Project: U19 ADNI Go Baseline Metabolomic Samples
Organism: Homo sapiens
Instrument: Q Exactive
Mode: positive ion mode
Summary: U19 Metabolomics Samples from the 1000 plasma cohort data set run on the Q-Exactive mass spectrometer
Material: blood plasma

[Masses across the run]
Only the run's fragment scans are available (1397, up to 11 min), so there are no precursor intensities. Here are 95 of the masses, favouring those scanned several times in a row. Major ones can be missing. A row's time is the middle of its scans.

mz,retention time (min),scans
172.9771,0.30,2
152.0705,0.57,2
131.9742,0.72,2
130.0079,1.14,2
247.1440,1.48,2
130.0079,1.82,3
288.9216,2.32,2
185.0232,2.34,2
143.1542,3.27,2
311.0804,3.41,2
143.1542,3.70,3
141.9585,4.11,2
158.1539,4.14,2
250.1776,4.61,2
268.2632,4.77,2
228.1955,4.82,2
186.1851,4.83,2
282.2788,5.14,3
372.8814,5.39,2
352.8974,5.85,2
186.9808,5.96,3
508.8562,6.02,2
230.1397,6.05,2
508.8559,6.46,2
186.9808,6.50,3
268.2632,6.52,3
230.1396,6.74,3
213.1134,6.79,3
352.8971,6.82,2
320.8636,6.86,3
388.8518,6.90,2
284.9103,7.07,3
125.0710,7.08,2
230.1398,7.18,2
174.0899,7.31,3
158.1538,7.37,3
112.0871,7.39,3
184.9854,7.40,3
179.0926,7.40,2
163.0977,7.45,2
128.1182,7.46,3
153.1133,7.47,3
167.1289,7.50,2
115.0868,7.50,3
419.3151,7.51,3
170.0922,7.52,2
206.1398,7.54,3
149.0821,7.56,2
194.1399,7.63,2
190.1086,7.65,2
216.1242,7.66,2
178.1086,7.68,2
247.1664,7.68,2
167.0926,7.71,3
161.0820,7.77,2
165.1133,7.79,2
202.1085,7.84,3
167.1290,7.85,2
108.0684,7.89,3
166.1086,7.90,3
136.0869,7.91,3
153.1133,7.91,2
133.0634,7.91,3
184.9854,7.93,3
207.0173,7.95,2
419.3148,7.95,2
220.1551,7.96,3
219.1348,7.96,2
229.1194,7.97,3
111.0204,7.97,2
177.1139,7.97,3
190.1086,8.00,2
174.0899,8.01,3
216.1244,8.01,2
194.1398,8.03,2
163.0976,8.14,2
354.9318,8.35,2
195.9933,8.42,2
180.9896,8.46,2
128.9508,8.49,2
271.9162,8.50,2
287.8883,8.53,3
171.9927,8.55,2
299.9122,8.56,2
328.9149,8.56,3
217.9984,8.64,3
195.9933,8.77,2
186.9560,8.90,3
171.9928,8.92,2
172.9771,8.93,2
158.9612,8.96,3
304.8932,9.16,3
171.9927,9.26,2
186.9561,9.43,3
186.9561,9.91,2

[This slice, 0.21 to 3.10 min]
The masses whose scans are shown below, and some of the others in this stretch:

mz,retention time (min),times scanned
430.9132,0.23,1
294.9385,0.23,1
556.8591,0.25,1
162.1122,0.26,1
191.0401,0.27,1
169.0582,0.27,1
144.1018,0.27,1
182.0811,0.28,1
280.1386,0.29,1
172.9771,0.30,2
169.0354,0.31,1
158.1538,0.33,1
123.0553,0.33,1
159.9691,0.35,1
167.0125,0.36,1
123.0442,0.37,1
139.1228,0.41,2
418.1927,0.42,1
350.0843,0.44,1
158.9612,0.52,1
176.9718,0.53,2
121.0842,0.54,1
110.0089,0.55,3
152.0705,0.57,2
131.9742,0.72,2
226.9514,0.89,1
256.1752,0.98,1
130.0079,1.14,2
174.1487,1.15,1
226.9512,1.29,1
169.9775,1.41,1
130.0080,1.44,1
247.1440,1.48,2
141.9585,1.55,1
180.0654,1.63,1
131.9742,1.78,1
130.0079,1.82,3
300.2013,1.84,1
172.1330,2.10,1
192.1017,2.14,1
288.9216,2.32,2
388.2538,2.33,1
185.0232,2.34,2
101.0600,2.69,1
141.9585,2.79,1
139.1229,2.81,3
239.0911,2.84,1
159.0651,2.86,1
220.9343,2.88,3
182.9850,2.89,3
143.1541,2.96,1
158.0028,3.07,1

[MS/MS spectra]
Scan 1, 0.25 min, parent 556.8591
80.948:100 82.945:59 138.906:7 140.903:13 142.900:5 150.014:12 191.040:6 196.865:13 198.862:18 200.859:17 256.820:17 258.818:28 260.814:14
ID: Likely inorganic or metal-containing ion. Estimated probability 0.80.

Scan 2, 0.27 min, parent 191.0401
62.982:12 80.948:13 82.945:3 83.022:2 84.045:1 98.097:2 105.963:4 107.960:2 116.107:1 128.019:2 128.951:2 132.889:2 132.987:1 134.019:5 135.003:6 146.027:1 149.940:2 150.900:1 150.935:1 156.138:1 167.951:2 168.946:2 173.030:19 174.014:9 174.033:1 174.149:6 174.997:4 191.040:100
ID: Neutral losses: NH3 to 174.014, H2O to 173.030.

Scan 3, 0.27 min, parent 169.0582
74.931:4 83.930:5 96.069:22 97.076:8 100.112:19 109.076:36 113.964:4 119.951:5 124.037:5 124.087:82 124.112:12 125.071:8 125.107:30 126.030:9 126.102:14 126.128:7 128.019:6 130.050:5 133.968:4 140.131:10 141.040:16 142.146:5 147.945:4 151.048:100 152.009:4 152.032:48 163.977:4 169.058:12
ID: Glutamine, NC(=O)CCC(N)C(=O)O; C5H10N2O3, [M+Na]+. No standard was run.

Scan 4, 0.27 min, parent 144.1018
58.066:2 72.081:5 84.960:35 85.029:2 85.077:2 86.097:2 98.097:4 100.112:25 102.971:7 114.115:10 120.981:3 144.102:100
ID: Ion formula probably C7H14NO2+.

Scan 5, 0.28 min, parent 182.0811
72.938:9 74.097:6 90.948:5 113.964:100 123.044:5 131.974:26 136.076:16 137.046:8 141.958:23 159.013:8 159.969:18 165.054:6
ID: Ion formula C9H12NO3+; adduct and structure open. Much of the strong signal is not assigned to this ion.

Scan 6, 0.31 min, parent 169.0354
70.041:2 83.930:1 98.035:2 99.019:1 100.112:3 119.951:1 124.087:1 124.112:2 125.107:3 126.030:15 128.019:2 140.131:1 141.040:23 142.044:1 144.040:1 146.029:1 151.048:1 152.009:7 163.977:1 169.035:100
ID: Tentatively Uric acid, O=c1[nH]c(=O)c2[nH]c(O)nc2[nH]1 (C5H4N4O3, [M+H]+). This scan alone may not settle the call. Estimated probability 0.54.
Structure candidates for C5H4N4O3 [M+H]+, most likely first:
- Uric acid, O=c1[nH]c(=O)c2[nH]c(O)nc2[nH]1 (0.54)
- 2,4-dihydro-1H-pyrazolo[4,3-d]pyrimidine-3,5,7-trione, O=c1[nH]c(=O)c2[nH][nH]c(=O)c2[nH]1 (0.03)
- other (0.43)
Assigned peaks:
- 98.035 C3H4N3O+ loss of C2HNO2
- 99.019 C3H3N2O2+ loss of C2H2N2O
- 126.030 C4H4N3O2+ loss of HNCO
- 141.040 C4H5N4O2+ loss of CO
- 169.035 C5H5N4O3+ precursor

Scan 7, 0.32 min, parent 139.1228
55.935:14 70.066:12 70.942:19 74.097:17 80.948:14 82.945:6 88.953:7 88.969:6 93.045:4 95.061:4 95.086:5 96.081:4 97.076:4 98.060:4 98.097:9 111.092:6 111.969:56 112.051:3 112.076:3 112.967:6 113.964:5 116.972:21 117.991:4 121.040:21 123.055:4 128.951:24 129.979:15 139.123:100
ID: Ion formula probably C8H15N2+. The call may need more than this one scan. Much of the strong signal is not assigned to this ion.

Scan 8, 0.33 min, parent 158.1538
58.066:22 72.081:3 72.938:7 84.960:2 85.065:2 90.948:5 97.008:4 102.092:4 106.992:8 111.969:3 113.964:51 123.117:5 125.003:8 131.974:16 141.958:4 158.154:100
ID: Ion formula C9H20NO+; adduct and structure open. This scan alone may not settle the call.

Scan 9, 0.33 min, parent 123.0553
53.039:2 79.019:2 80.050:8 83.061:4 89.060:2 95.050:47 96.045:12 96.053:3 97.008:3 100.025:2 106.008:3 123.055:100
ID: Ion formula C6H7N2O+; adduct and structure open.

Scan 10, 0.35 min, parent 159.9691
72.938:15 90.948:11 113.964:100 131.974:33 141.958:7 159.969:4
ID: Likely inorganic or metal-containing ion. Estimated probability 0.80.

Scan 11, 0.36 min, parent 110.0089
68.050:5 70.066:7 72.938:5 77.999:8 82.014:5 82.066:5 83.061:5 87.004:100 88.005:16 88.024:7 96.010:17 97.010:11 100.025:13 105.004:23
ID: Probably not a sample metabolite as such: magnesium adduct ion, MgC3H4NO2+. Estimated probability 0.94.

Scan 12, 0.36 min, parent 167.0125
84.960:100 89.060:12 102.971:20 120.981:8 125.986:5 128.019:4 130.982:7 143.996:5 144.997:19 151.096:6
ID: Likely inorganic or metal-containing ion. Estimated probability 0.80.

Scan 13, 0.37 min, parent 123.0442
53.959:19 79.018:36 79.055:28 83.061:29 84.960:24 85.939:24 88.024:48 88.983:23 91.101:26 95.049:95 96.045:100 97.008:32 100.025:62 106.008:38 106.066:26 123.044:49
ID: Ion formula probably C7H7O2+.

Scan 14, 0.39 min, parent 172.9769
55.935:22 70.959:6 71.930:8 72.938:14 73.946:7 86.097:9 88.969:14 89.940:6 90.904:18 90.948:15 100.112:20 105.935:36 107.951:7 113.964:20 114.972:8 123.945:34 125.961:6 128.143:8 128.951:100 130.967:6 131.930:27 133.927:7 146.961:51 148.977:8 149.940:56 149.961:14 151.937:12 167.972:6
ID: Likely inorganic or metal-containing ion. Estimated probability 0.80.

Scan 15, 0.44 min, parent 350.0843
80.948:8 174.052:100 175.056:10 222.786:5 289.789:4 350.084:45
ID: [M+Na]+ of C14H17NO8; probably Acetaminophen glucuronide, CC(=O)Nc1ccc(OC2OC(C(=O)O)C(O)C(O)C2O)cc1 or a near isomer. Estimated probability 0.74. Likely class: Organooxygen compounds.
Assigned peaks:
- 174.052 C8H9NNaO2+
- 350.084 C14H17NNaO8+ precursor

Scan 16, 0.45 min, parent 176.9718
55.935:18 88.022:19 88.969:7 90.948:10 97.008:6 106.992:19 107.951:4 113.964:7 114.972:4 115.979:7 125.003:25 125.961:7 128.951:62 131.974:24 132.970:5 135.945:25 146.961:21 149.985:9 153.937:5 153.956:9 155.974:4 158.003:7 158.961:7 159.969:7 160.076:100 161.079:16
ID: Probably not a sample metabolite as such: iron adduct ion, FeC3H7NO4+. Estimated probability 0.90.

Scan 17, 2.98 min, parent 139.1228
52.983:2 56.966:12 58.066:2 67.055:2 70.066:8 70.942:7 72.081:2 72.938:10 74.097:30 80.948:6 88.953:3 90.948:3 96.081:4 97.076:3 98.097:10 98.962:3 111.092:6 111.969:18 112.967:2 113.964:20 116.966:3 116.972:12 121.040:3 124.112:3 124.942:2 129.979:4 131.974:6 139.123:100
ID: Ion formula probably C8H15N2+. The call may need more than this one scan.

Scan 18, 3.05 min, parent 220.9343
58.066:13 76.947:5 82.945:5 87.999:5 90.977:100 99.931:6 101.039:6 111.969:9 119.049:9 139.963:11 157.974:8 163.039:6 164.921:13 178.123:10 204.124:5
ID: Likely inorganic or metal-containing ion. Estimated probability 0.80.

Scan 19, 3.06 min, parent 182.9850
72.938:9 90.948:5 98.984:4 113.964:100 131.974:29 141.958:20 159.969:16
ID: Likely inorganic or metal-containing ion. Estimated probability 0.80.

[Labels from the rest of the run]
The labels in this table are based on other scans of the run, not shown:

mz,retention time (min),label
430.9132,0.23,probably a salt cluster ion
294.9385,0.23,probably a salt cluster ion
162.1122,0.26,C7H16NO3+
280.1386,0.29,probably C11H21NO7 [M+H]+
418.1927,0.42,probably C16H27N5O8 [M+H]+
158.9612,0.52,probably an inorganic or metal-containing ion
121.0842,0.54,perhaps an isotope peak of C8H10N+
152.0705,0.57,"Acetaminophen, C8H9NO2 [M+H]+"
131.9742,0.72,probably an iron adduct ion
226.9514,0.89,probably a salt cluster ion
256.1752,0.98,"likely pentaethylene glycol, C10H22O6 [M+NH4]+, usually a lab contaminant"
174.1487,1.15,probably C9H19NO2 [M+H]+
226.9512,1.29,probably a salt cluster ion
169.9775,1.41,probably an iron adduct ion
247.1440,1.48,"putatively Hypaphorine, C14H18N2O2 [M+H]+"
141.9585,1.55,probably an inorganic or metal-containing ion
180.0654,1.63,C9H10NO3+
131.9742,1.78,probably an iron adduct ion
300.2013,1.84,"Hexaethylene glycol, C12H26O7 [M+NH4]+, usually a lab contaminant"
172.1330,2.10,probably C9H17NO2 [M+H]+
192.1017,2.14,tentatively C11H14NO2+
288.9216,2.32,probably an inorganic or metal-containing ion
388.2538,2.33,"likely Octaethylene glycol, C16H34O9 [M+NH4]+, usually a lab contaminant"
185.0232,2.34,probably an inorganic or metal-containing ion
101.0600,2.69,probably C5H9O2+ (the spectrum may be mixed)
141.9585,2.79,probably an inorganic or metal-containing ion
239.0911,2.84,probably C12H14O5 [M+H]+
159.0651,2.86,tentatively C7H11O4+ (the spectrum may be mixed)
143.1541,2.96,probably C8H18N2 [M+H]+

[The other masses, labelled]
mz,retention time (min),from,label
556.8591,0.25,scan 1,probably an inorganic or metal-containing ion
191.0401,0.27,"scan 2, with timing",probably [M+2Na-H]+ of the molecule that gives 169.0582 (likely Glutamine)
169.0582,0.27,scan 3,"likely Glutamine, C5H10N2O3 [M+Na]+"
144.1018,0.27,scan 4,tentatively C7H14NO2+
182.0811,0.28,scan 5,probably C9H12NO3+ (the spectrum may be mixed)
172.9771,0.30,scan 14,probably an inorganic or metal-containing ion
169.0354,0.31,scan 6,"tentatively Uric acid, C5H4N4O3 [M+H]+"
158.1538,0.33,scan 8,probably C9H20NO+
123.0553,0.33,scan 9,probably C6H7N2O+
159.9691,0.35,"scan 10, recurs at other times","probably an inorganic or metal-containing ion (perhaps background, or a peak's tail)"
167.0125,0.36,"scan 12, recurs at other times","probably an inorganic or metal-containing ion (perhaps background, or a peak's tail)"
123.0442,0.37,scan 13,tentatively C7H7O2+
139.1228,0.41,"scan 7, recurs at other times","tentatively C8H15N2+ (the spectrum may be mixed) (perhaps background, or a peak's tail)"
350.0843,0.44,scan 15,"likely Acetaminophen glucuronide or an isomer, C14H17NO8 [M+Na]+"
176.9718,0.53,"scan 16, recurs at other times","probably an iron adduct ion (perhaps background, or a peak's tail)"
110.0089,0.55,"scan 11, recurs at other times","probably a magnesium adduct ion (perhaps background, or a peak's tail)"
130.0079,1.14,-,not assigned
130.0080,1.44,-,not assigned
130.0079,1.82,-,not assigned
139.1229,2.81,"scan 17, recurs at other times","tentatively C8H15N2+ (perhaps background, or a peak's tail)"
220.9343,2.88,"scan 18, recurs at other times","probably an inorganic or metal-containing ion (perhaps background, or a peak's tail)"
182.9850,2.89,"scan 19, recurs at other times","probably an inorganic or metal-containing ion (perhaps background, or a peak's tail)"
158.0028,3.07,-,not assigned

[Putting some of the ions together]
- At 0.27 min, 2 masses probably come from one molecule, likely Glutamine (C5H10N2O3): 169.0582 [M+Na]+ and 191.0401 [M+2Na-H]+.